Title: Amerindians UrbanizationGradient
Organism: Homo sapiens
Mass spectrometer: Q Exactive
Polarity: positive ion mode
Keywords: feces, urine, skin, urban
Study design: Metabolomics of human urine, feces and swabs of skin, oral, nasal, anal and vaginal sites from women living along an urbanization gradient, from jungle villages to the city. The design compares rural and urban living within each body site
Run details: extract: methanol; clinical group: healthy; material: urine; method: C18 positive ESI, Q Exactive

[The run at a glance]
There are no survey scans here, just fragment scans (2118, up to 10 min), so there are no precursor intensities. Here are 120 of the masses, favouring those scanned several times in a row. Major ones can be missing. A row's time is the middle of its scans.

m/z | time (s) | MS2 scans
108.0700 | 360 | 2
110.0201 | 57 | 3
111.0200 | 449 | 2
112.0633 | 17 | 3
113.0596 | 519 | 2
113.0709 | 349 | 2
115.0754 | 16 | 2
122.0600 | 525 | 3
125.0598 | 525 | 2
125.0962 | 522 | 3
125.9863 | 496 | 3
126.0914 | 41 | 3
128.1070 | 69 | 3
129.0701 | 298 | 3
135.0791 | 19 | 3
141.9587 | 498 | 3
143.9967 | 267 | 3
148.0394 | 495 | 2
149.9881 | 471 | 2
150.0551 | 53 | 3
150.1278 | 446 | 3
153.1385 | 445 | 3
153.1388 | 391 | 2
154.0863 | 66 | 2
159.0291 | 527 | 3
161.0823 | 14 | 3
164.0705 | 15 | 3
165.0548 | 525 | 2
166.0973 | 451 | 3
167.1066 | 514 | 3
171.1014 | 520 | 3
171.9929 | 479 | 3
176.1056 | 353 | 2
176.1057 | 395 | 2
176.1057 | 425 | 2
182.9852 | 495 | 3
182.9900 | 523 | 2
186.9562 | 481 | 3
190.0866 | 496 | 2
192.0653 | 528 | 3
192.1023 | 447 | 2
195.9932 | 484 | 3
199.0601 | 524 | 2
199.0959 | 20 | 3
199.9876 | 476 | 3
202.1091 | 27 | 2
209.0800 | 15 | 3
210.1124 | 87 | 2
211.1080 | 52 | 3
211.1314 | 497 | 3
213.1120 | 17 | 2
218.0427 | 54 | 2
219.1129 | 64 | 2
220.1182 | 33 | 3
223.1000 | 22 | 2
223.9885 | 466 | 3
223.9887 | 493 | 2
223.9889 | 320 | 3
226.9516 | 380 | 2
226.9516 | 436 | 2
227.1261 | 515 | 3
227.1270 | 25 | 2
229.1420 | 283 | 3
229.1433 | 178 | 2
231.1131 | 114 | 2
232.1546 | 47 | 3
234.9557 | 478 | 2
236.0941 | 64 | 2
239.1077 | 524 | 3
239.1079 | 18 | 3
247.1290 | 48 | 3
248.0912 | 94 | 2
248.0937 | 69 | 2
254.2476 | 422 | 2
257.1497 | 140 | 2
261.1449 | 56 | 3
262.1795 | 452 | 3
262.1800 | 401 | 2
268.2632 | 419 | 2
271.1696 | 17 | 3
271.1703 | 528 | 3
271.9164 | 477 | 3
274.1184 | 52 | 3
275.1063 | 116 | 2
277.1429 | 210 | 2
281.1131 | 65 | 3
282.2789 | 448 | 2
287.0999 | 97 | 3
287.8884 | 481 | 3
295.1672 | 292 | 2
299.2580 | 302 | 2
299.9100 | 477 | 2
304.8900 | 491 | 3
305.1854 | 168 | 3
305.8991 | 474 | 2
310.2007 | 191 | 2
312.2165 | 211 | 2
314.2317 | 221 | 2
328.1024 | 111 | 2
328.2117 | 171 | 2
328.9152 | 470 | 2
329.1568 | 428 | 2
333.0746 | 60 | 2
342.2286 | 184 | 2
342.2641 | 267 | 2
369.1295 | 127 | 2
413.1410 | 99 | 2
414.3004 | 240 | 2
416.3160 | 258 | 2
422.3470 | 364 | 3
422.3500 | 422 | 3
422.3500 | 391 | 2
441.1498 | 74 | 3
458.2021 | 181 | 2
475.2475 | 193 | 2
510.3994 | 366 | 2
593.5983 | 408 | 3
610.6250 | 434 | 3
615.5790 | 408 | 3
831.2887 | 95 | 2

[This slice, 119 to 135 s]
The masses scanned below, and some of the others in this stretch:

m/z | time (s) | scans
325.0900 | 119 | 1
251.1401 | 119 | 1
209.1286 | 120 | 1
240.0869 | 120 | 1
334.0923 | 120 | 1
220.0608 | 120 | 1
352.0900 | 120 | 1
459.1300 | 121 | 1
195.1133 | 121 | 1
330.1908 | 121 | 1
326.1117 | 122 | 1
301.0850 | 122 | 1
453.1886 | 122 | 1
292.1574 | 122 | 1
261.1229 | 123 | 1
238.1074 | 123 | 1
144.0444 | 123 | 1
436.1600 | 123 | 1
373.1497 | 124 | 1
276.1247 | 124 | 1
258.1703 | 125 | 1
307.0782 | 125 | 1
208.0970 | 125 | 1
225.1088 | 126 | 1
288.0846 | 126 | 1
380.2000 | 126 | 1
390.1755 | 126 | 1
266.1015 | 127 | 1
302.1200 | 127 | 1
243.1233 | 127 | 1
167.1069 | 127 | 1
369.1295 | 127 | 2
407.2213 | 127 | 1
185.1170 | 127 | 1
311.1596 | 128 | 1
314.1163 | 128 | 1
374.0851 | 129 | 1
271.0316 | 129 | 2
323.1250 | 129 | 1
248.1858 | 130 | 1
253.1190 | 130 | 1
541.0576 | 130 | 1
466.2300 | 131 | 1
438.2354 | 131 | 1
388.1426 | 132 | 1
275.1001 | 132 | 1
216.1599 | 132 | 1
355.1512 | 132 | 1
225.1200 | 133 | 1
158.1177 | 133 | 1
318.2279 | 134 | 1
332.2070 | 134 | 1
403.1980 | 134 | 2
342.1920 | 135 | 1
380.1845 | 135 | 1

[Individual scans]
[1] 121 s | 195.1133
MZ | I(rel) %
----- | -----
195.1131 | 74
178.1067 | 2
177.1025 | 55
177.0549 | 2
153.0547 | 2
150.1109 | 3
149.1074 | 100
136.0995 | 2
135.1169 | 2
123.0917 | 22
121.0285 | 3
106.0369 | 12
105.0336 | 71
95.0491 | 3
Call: Ion formula C10H15N2O2+; adduct and structure open.
Fragment ions:
- m/z 105.0336 C7H5O+
- m/z 123.0917 C7H11N2+
- m/z 149.1074 C9H13N2+
- m/z 177.1025 C10H13N2O+
- m/z 195.1131 C10H15N2O2+ precursor
Candidates for C10H14N2O2 [M+H]+, with the chance of each:
- 11% 3-ethyl-4-(1H-imidazol-5-ylmethyl)oxolan-2-one, CCC1C(=O)OCC1Cc1cnc[nH]1
- 7% Laccarin, CC(O)=C1C(O)=NC2C1=NCCC2C
- 4% 3-(4,5,6,7-tetrahydro-1H-benzimidazol-2-yl)propanoic acid, O=C(O)CCc1nc2c([nH]1)CCCC2
- 78% none of these

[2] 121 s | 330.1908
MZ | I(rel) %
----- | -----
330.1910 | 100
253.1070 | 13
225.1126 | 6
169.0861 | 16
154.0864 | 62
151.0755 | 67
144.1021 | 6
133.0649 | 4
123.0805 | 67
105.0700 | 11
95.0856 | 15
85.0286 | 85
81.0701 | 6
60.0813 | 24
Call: Fragments are those of a acylcarnitine. Mass fits CAR 9:2;O2, C16H27NO6, as [M+H]+. Only the carbons, unsaturation and extra oxygens of the chain are known.
Fragment ions:
- m/z 60.0813 C3H10N+
- m/z 81.0701 C6H9+
- m/z 85.0286 C4H5O2+
- m/z 95.0856 C7H11+
- m/z 105.0700 C8H9+
- m/z 123.0805 C8H11O+
- m/z 133.0649 C9H9O+
- m/z 144.1021 C7H14NO2+
- m/z 151.0755 C9H11O2+
- m/z 154.0864 C8H12NO2+
- m/z 169.0861 C9H13O3+
- m/z 225.1126 C12H17O4+
- m/z 253.1070 C13H17O5+
- m/z 330.1910 C16H28NO6+ precursor

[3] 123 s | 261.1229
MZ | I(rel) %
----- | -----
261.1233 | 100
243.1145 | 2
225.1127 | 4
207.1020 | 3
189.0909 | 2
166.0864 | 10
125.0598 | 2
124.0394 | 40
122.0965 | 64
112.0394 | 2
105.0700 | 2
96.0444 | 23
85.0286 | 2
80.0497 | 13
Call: Ion formula C14H17N2O3+; adduct and structure open.
Fragment ions:
- m/z 80.0497 C5H6N+
- m/z 96.0444 C5H6NO+
- m/z 122.0965 C8H12N+
- m/z 124.0394 C6H6NO2+
- m/z 166.0864 C9H12NO2+
- m/z 261.1233 C14H17N2O3+ precursor

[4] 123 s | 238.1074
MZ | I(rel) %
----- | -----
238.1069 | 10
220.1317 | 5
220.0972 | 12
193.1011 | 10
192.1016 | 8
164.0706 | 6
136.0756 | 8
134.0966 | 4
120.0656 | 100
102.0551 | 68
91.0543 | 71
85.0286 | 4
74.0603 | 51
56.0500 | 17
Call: C12H15NO4, [M+H]+, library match (level 2). SMILES CC(O)C(NC(=O)Cc1ccccc1)C(=O)O.
Fragment ions:
- m/z 56.0500 C3H6N+
- m/z 74.0603 C3H8NO+
- m/z 91.0543 C7H7+ benzyl/tropylium
- m/z 102.0551 C4H8NO2+
- m/z 120.0656 C4H10NO3+ (*NC(C(=O)O)C(C)O)
- m/z 192.1016 C11H14NO2+
- m/z 220.0972 C12H14NO3+
- m/z 238.1069 C12H16NO4+ precursor

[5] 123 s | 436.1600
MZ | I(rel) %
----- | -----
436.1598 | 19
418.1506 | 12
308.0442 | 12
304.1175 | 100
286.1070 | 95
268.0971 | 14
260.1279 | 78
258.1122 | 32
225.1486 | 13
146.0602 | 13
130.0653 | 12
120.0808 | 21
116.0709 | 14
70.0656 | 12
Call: Ion formula C21H26NO9+; adduct and structure open.
Fragment ions:
- m/z 70.0656 C4H8N+
- m/z 116.0709 C5H10NO2+
- m/z 120.0808 C8H10N+
- m/z 130.0653 C9H8N+
- m/z 146.0602 C9H8NO+
- m/z 225.1486 C13H21O3+
- m/z 258.1122 C15H16NO3+
- m/z 260.1279 C15H18NO3+
- m/z 268.0971 C16H14NO3+
- m/z 286.1070 C16H16NO4+
- m/z 304.1175 C16H18NO5+
- m/z 418.1506 C21H24NO8+
- m/z 436.1598 C21H26NO9+ precursor

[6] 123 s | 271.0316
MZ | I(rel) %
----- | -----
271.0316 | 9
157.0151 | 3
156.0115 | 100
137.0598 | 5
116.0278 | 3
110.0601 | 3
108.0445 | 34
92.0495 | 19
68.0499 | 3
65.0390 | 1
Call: Level 2: sulfamethizole | C9H10N4O2S2 | [M+H]+ | Cc1nnc(NS(=O)(=O)c2ccc(N)cc2)s1.
Fragment ions:
- m/z 92.0495 C6H6N+ (*c1ccc(N)cc1)
- m/z 108.0445 C6H6NO+
- m/z 110.0601 C6H8NO+
- m/z 116.0278 C3H6N3S+
- m/z 156.0115 C6H6NO2S+ (*S(=O)(=O)c1ccc(N)cc1)
- m/z 271.0316 C9H11N4O2S2+ precursor

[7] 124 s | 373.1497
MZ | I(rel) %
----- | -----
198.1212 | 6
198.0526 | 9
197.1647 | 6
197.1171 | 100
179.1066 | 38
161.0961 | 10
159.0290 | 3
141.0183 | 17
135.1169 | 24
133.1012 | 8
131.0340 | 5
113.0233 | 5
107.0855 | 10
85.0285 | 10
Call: Likely formula C17H24O9 ([M+H]+, ion C17H25O9+).
Fragment ions:
- m/z 85.0285 C4H5O2+
- m/z 107.0855 C8H11+
- m/z 113.0233 C5H5O3+
- m/z 131.0340 C5H7O4+
- m/z 133.1012 C10H13+
- m/z 135.1169 C10H15+
- m/z 141.0183 C6H5O4+
- m/z 161.0961 C11H13O+
- m/z 179.1066 C11H15O2+
- m/z 197.1171 C11H17O3+
Candidates for C17H24O9 [M+H]+, with the chance of each:
- 18% CC1(C)CC(OC2OC(C(=O)O)C(O)C(O)C2O)CC2(C)OC(=O)C=C12 (in silico)
- 82% none of these

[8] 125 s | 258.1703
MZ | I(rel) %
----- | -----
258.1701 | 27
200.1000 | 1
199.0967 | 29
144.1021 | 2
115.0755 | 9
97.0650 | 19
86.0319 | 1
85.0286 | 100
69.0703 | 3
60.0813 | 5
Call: [M+H]+ of CAR 6:1, C13H23NO4 (rule-based lipid annotation). The chain is known only by its carbons and double bonds.
Fragment ions:
- m/z 60.0813 C3H10N+
- m/z 85.0286 C4H5O2+
- m/z 97.0650 C6H9O+
- m/z 115.0755 C6H11O2+
- m/z 199.0967 C10H15O4+
- m/z 258.1701 C13H24NO4+ precursor

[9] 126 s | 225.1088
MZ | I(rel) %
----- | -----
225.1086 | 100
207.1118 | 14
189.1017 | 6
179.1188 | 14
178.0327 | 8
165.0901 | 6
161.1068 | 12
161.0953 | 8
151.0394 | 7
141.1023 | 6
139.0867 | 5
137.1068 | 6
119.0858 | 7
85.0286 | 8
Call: Ion formula C10H18NaO4+; adduct and structure open. This ion alone may not settle the call.

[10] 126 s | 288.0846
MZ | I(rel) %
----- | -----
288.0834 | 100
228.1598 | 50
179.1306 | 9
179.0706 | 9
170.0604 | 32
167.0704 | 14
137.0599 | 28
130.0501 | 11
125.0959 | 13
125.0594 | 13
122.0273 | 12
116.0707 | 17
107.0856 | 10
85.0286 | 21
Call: Best ion formula, uncertain: C13H15NNaO5+. This ion alone may not settle the call.
Fragment ions:
- m/z 85.0286 C4H5O2+
- m/z 107.0856 C8H11+
- m/z 116.0707 C5H10NO2+
- m/z 125.0594 C7H9O2+
- m/z 125.0959 C8H13O+
- m/z 130.0501 C5H8NO3+
- m/z 137.0599 C8H9O2+
- m/z 167.0704 C9H11O3+
- m/z 170.0604 C11H8NO+
- m/z 179.0706 C10H11O3+
- m/z 288.0834 C13H15NNaO5+ precursor

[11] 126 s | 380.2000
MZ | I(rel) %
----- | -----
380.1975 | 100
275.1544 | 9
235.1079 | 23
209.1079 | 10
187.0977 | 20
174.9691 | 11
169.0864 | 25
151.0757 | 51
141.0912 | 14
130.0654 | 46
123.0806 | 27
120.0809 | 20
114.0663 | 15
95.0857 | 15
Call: Small ions: 141.0912 C8H13O2+, 130.0654 C9H8N+, 123.0806 C8H11O+, 120.0809 C8H10N+, 114.0663 C4H8N3O+, 95.0857 C7H11+. Commonly read as 130.0654 (indole methylene), 120.0809 (phenylalanine immonium), though other structures fit. Formula candidates: C19H30N3O3S+ 0.45.

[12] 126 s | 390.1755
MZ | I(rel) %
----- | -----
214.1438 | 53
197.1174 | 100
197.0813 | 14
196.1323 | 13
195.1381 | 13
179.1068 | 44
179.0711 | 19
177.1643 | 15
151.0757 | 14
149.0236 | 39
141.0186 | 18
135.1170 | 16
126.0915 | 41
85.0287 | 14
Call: Elutes with scan 7, and together they fit one molecule, C17H24O9, as [M+H]+ there and [M+NH4]+ here. That would make the ion C17H28NO9+.
Fragment ions:
- m/z 85.0287 C4H5O2+
- m/z 135.1170 C10H15+
- m/z 141.0186 C6H5O4+
- m/z 149.0236 C8H5O3+
- m/z 151.0757 C9H11O2+
- m/z 177.1643 C13H21+
- m/z 179.0711 C10H11O3+
- m/z 179.1068 C11H15O2+
- m/z 195.1381 C12H19O2+
- m/z 197.0813 C10H13O4+
- m/z 197.1174 C11H17O3+
- m/z 214.1438 C11H20NO3+

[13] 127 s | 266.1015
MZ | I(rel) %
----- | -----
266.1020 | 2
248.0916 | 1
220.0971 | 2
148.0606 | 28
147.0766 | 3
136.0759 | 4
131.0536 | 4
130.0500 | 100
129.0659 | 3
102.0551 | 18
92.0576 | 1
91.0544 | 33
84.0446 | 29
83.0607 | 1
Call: Putatively N-Phenylacetylglutamic acid (C13H15NO5, [M+H]+): O=C(O)CCC(NC(=O)Cc1ccccc1)C(=O)O.
Fragment ions:
- m/z 84.0446 C4H6NO+
- m/z 91.0544 C7H7+ benzyl/tropylium
- m/z 102.0551 C4H8NO2+
- m/z 130.0500 C5H8NO3+
- m/z 148.0606 C5H10NO4+ (*NC(CCC(=O)O)C(=O)O)
- m/z 220.0971 C12H14NO3+
- m/z 266.1020 C13H16NO5+ precursor

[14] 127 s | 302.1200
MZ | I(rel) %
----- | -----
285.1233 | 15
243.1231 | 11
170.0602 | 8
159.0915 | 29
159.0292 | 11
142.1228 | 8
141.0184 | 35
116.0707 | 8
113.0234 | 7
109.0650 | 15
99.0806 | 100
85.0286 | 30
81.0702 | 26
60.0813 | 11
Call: Small ions: 142.1228 C8H16NO+, 116.0707 C5H10NO2+, 109.0650 C7H9O+, 99.0806 C6H11O+, 85.0286 C4H5O2+, 81.0702 C6H9+, 60.0813 C3H10N+. Commonly read as 85.0286 (the acylcarnitine marker), though other structures fit. Formula candidates: C11H21NNaO7+ 0.10.

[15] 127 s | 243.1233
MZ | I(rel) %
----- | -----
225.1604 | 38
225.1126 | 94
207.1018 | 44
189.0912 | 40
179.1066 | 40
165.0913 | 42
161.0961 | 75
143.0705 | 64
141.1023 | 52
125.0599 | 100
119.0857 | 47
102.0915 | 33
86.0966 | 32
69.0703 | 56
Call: Mass differences fit H2O to 225.1126, 2 H2O to 207.1018, 3 H2O to 189.0912, CH2O2 + H2O to 179.1066. Small ions: 143.0705 C7H11O3+, 141.1023 C7H13N2O+, 125.0599 C7H9O2+, 119.0857 C9H11+, 102.0915 C5H12NO+, 86.0966 C5H12N+, 69.0703 C5H9+. Commonly read as 86.0966 (leucine or isoleucine immonium), though other structures fit.

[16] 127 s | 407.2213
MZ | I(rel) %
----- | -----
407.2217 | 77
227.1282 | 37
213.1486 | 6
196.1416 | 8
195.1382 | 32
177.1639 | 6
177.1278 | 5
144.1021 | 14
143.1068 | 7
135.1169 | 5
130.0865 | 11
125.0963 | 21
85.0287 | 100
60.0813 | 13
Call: Likely formula C18H34N2O6S ([M+H]+, ion C18H35N2O6S+). A better scan would help confirm this.
Fragment ions:
- m/z 60.0813 C3H10N+
- m/z 85.0287 C4H5O2+
- m/z 125.0963 C8H13O+
- m/z 130.0865 C6H12NO2+
- m/z 135.1169 C10H15+
- m/z 143.1068 C8H15O2+
- m/z 144.1021 C7H14NO2+
- m/z 177.1278 C12H17O+
- m/z 177.1639 C13H21+
- m/z 195.1382 C12H19O2+
- m/z 213.1486 C12H21O3+
- m/z 227.1282 C12H19O4+
- m/z 407.2217 C18H35N2O6S+ precursor
Candidates for C18H34N2O6S [M+H]+, with the chance of each:
- 15% CCCCCC(CC(=O)OC(CC(=O)[O-])C[N+](C)(C)C)SCC(N)C(=O)O (in silico)
- 85% none of these

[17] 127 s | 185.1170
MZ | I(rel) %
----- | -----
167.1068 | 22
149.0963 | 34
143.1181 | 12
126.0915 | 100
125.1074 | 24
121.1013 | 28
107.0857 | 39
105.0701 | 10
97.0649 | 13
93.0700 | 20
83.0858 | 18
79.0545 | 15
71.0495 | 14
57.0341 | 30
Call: Likely formula C10H16O3 ([M+H]+, ion C10H17O3+).
Fragment ions:
- m/z 57.0341 C3H5O+
- m/z 71.0495 C4H7O+
- m/z 79.0545 C6H7+
- m/z 83.0858 C6H11+
- m/z 93.0700 C7H9+
- m/z 97.0649 C6H9O+
- m/z 105.0701 C8H9+
- m/z 107.0857 C8H11+
- m/z 121.1013 C9H13+
- m/z 149.0963 C10H13O+
- m/z 167.1068 C10H15O2+

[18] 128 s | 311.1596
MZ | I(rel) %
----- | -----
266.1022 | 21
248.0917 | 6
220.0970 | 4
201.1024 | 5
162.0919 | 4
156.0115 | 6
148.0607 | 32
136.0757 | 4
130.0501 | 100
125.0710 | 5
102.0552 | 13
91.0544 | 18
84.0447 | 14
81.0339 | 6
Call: Likely formula C15H19NO5 ([M+NH4]+, ion C15H23N2O5+).
Fragment ions:
- m/z 81.0339 C5H5O+
- m/z 84.0447 C4H6NO+
- m/z 91.0544 C7H7+
- m/z 102.0552 C4H8NO2+
- m/z 125.0710 C6H9N2O+
- m/z 130.0501 C5H8NO3+
- m/z 136.0757 C8H10NO+
- m/z 148.0607 C5H10NO4+
- m/z 162.0919 C10H12NO+
- m/z 201.1024 C12H13N2O+
- m/z 248.0917 C13H14NO4+
- m/z 266.1022 C13H16NO5+
Candidates for C15H19NO5 [M+NH4]+, with the chance of each:
- 18% 2-(2-phenylbutanoylamino)pentanedioic acid, CCC(C(=O)NC(CCC(=O)O)C(=O)O)c1ccccc1
- 14% 2-(4-phenylbutanoylamino)pentanedioic acid, O=C(O)CCC(NC(=O)CCCc1ccccc1)C(=O)O
- 68% none of these

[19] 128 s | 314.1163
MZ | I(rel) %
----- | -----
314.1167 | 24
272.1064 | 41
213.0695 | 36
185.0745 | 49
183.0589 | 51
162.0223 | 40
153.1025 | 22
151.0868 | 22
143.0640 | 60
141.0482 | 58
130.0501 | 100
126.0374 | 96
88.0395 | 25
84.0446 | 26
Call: Likely formula C13H19N3O4S ([M+H]+, ion C13H20N3O4S+).
Fragment ions:
- m/z 84.0446 C4H6NO+
- m/z 88.0395 C3H6NO2+
- m/z 126.0374 C6H8NS+
- m/z 130.0501 C5H8NO3+
- m/z 141.0482 C6H9N2S+
- m/z 143.0640 C6H11N2S+
- m/z 151.0868 C8H11N2O+
- m/z 153.1025 C8H13N2O+
- m/z 162.0223 C5H8NO3S+
- m/z 183.0589 C8H11N2OS+
- m/z 185.0745 C8H13N2OS+
- m/z 213.0695 C9H13N2O2S+
- m/z 272.1064 C11H18N3O3S+
- m/z 314.1167 C13H20N3O4S+ precursor

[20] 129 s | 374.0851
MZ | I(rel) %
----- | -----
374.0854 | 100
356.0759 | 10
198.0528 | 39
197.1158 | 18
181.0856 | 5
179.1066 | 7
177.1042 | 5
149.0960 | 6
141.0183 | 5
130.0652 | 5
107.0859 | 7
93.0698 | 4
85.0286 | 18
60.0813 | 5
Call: Likely formula C16H17NO8 ([M+Na]+, ion C16H17NNaO8+). This ion alone may not settle the call.
Fragment ions:
- m/z 60.0813 C3H10N+
- m/z 85.0286 C4H5O2+
- m/z 93.0698 C7H9+
- m/z 107.0859 C8H11+
- m/z 130.0652 C9H8N+
- m/z 141.0183 C6H5O4+
- m/z 149.0960 C10H13O+
- m/z 179.1066 C11H15O2+
- m/z 181.0856 C10H13O3+
- m/z 198.0528 C10H9NNaO2+
- m/z 356.0759 C16H15NNaO7+
- m/z 374.0854 C16H17NNaO8+ precursor

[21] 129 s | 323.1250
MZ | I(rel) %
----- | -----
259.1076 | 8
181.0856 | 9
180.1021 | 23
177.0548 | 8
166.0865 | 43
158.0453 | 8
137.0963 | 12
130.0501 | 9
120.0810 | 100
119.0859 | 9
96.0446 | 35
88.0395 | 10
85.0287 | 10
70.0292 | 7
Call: Small ions: 137.0963 C9H13O+, 130.0501 C5H8NO3+, 120.0810 C8H10N+, 119.0859 C9H11+, 96.0446 C5H6NO+, 88.0395 C3H6NO2+, 85.0287 C4H5O2+, 70.0292 C3H4NO+. Commonly read as 120.0810 (phenylalanine immonium), though other structures fit. Formula candidates: C15H19N2O6+ 0.12. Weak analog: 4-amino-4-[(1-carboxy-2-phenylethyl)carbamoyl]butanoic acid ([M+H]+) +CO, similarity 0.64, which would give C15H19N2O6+.

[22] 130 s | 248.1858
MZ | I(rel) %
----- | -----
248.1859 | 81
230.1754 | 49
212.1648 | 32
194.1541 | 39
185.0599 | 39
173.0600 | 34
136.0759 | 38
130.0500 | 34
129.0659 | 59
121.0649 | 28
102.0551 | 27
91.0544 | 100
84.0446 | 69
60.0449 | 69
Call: A weak lead: SPB 12:1;O4, C12H25NO4, [M+H]+.
Fragment ions:
- m/z 60.0449 C2H6NO+
- m/z 84.0446 C4H6NO+
- m/z 91.0544 C7H7+
- m/z 102.0551 C4H8NO2+
- m/z 121.0649 C8H9O+
- m/z 130.0500 C5H8NO3+
- m/z 136.0759 C8H10NO+
- m/z 194.1541 C12H20NO+
- m/z 212.1648 C12H22NO2+
- m/z 230.1754 C12H24NO3+
- m/z 248.1859 C12H26NO4+ precursor

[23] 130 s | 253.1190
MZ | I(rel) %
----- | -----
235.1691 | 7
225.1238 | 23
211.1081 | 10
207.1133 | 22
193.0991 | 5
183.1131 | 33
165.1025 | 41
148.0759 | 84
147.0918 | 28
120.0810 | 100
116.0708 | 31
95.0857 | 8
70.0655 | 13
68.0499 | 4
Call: Likely formula C12H16N2O4 ([M+H]+, ion C12H17N2O4+).
Fragment ions:
- m/z 68.0499 C4H6N+
- m/z 70.0655 C4H8N+
- m/z 95.0857 C7H11+
- m/z 116.0708 C5H10NO2+
- m/z 120.0810 C8H10N+
- m/z 147.0918 C9H11N2+
- m/z 148.0759 C9H10NO+
- m/z 165.1025 C9H13N2O+
- m/z 183.1131 C9H15N2O2+
- m/z 207.1133 C11H15N2O2+
- m/z 211.1081 C10H15N2O3+
- m/z 225.1238 C11H17N2O3+
Candidates for C12H16N2O4 [M+H]+, with the chance of each:
- 17% CC(=O)NC(CCCn1cccc1C=O)C(=O)O (in silico)
- 83% none of these

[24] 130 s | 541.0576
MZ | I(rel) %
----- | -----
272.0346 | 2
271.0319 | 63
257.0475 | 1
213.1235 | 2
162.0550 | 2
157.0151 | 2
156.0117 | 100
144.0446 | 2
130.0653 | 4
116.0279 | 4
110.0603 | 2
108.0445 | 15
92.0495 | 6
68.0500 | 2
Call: Appears at about the same time as scan 6, and the two masses fit one molecule, C9H10N4O2S2, as [M+H]+ there and [2M+H]+ here. Going by this scan only: Possibly a dimer of the ion at 271.0319. Small ions: 108.0445 C6H6NO+, 92.0495 C6H6N+.

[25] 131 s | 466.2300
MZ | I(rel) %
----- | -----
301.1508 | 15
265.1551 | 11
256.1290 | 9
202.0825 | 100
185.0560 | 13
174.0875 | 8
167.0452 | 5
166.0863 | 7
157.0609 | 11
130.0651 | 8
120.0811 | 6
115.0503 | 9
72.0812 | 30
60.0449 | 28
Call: Likely formula C21H31N5O7 ([M+H]+, ion C21H32N5O7+). Likely class: Polypeptides.
Fragment ions:
- m/z 60.0449 C2H6NO+
- m/z 72.0812 C4H10N+
- m/z 115.0503 C4H7N2O2+
- m/z 120.0811 C8H10N+
- m/z 130.0651 C9H8N+
- m/z 157.0609 C6H9N2O3+
- m/z 166.0863 C9H12NO2+
- m/z 167.0452 C7H7N2O3+
- m/z 174.0875 C6H12N3O3+
- m/z 185.0560 C7H9N2O4+
- m/z 202.0825 C7H12N3O4+
- m/z 256.1290 C11H18N3O4+
- m/z 265.1551 C14H21N2O3+
- m/z 301.1508 C12H21N4O5+
Candidates for C21H31N5O7 [M+H]+, with the chance of each:
- 22% CC(C)C(NC(=O)C(CC(N)=O)NC(=O)C(N)CO)C(=O)NC(Cc1ccccc1)C(=O)O (in silico)
- 78% none of these

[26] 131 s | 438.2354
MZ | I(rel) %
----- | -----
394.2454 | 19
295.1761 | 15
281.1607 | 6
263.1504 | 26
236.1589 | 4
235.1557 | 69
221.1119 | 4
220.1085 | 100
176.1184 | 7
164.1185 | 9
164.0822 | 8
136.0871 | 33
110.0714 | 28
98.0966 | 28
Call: Mass differences fit CO2 to 394.2454, C8H13NO5 to 235.1557. Small ions: 136.0871 C7H10N3+, 110.0714 C5H8N3+, 98.0966 C6H12N+. Commonly read as 110.0714 (histidine immonium), though other structures fit.

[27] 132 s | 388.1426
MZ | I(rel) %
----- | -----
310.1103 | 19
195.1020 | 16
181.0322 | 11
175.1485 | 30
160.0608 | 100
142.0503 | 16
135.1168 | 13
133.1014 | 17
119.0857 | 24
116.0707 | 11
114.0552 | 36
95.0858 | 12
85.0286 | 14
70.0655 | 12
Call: Best ion formula, uncertain: C17H26NO7S+.
Fragment ions:
- m/z 70.0655 C4H8N+
- m/z 85.0286 C4H5O2+
- m/z 95.0858 C7H11+
- m/z 114.0552 C5H8NO2+
- m/z 116.0707 C5H10NO2+
- m/z 119.0857 C9H11+
- m/z 133.1014 C10H13+
- m/z 135.1168 C10H15+
- m/z 142.0503 C6H8NO3+
- m/z 160.0608 C6H10NO4+
- m/z 175.1485 C13H19+
- m/z 181.0322 C9H9O2S+
- m/z 195.1020 C11H15O3+
- m/z 310.1103 C15H20NO4S+

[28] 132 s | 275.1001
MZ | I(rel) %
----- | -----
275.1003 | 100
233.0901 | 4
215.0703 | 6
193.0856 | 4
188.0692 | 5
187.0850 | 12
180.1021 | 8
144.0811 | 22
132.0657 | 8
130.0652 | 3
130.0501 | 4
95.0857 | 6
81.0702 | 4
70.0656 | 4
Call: Elutes with scan 23, and the two masses fit one molecule, C12H16N2O4, as [M+H]+ there and [M+Na]+ here. That would make the ion C12H16N2NaO4+.
Fragment ions:
- m/z 70.0656 C4H8N+
- m/z 81.0702 C6H9+
- m/z 95.0857 C7H11+
- m/z 130.0501 C5H8NO3+
- m/z 130.0652 C9H8N+
- m/z 132.0657 C5H10NO3+
- m/z 144.0811 C10H10N+
- m/z 180.1021 C10H14NO2+
- m/z 187.0850 C9H12N2NaO+
- m/z 188.0692 C9H11NNaO2+
- m/z 193.0856 C11H13O3+
- m/z 233.0901 C10H14N2NaO3+
- m/z 275.1003 C12H16N2NaO4+ precursor

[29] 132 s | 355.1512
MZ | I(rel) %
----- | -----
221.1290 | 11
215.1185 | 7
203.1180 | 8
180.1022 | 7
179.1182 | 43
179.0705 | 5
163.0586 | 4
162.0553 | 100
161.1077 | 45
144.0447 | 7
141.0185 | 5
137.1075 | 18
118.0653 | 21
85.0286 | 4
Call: Likely formula C16H22N2O7 ([M+H]+, ion C16H23N2O7+).
Fragment ions:
- m/z 85.0286 C4H5O2+
- m/z 118.0653 C8H8N+
- m/z 137.1075 C8H13N2+
- m/z 141.0185 C6H5O4+
- m/z 144.0447 C9H6NO+
- m/z 161.1077 C10H13N2+
- m/z 162.0553 C9H8NO2+
- m/z 179.0705 C10H11O3+
- m/z 179.1182 C10H15N2O+
- m/z 180.1022 C10H14NO2+
- m/z 203.1180 C12H15N2O+
- m/z 215.1185 C13H15N2O+
- m/z 221.1290 C12H17N2O2+

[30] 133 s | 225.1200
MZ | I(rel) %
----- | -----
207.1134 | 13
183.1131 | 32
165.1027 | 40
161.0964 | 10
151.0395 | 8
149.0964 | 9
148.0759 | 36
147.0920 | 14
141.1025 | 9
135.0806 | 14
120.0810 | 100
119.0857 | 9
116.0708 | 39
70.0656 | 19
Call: Small ions: 149.0964 C10H13O+, 141.1025 C7H13N2O+, 116.0708 C5H10NO2+, 70.0656 C4H8N+. Commonly read as 70.0656 (proline immonium), though other structures fit.

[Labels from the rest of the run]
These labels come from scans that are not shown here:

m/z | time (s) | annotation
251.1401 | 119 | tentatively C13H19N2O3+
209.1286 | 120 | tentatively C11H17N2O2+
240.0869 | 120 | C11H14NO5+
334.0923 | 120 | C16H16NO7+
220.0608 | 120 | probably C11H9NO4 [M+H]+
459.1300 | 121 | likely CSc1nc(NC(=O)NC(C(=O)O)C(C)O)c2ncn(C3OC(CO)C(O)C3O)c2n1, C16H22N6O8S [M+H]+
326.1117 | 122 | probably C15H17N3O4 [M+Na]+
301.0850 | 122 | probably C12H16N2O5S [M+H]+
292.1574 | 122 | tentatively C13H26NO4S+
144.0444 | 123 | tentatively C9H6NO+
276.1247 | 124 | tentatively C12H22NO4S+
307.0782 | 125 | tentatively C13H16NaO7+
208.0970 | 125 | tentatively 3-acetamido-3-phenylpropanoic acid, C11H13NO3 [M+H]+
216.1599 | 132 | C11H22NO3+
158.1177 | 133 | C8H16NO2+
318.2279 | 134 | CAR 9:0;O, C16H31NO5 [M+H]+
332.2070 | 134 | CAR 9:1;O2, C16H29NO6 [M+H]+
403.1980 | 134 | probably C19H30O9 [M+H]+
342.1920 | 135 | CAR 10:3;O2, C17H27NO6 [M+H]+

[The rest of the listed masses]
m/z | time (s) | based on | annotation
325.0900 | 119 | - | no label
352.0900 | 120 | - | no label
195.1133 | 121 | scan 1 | C10H15N2O2+
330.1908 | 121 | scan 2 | CAR 9:2;O2, C16H27NO6 [M+H]+
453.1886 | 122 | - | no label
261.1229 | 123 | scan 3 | C14H17N2O3+
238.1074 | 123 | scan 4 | putatively CC(O)C(NC(=O)Cc1ccccc1)C(=O)O, C12H15NO4 [M+H]+
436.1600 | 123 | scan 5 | C21H26NO9+
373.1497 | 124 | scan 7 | probably C17H24O9 [M+H]+
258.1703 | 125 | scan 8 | CAR 6:1, C13H23NO4 [M+H]+
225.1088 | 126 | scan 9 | probably C10H18NaO4+
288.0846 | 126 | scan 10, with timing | probably [M+Na]+ of the molecule that gives 266.1015 (putatively N-Phenylacetylglutamic acid)
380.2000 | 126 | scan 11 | no label
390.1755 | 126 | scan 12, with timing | probably [M+NH4]+ of the molecule that gives 373.1497 (C17H24O9)
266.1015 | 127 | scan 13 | putatively N-Phenylacetylglutamic acid, C13H15NO5 [M+H]+
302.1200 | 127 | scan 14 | no label
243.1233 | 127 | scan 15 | no label
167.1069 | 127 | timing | probably [M+H-H2O]+ of the molecule that gives 185.1170 (C10H16O3)
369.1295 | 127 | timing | probably [M+NH4]+ of the molecule that gives 374.0851 (C16H17NO8)
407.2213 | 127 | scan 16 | probably C18H34N2O6S [M+H]+
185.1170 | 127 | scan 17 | probably C10H16O3 [M+H]+
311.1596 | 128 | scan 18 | probably C15H19NO5 [M+NH4]+
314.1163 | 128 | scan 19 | probably C13H19N3O4S [M+H]+
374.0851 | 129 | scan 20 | probably C16H17NO8 [M+Na]+
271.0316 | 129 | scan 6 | putatively sulfamethizole, C9H10N4O2S2 [M+H]+, often an added standard
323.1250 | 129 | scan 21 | no label
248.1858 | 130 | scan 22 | tentatively SPB 12:1;O4, C12H25NO4 [M+H]+
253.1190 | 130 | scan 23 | probably C12H16N2O4 [M+H]+
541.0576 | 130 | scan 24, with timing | probably [2M+H]+ of the molecule that gives 271.0316 (putatively sulfamethizole), often an added standard
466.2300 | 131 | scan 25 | probably C21H31N5O7 [M+H]+
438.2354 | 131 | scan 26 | no label
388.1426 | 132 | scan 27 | tentatively C17H26NO7S+
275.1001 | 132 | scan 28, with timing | probably [M+Na]+ of the molecule that gives 253.1190 (C12H16N2O4)
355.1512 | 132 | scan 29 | probably C16H22N2O7 [M+H]+
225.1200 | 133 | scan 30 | no label
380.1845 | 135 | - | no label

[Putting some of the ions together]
- At 124 s, 2 masses probably come from one molecule, C17H24O9: 373.1497 [M+H]+ and 390.1755 [M+NH4]+.
- At 127 s, 2 masses probably come from one molecule, putatively N-Phenylacetylglutamic acid (C13H15NO5): 266.1015 [M+H]+ and 288.0846 [M+Na]+.
- At 127 s, 2 masses probably come from one molecule, C10H16O3: 185.1170 [M+H]+ and 167.1069 [M+H-H2O]+.
- At 129 s, 2 masses probably come from one molecule, C16H17NO8: 374.0851 [M+Na]+ and 369.1295 [M+NH4]+.
- At 129 s, 2 masses probably come from one molecule, putatively sulfamethizole (C9H10N4O2S2), often an added standard: 271.0316 [M+H]+ and 541.0576 [2M+H]+.
- At 130 s, 2 masses probably come from one molecule, C12H16N2O4: 253.1190 [M+H]+ and 275.1001 [M+Na]+.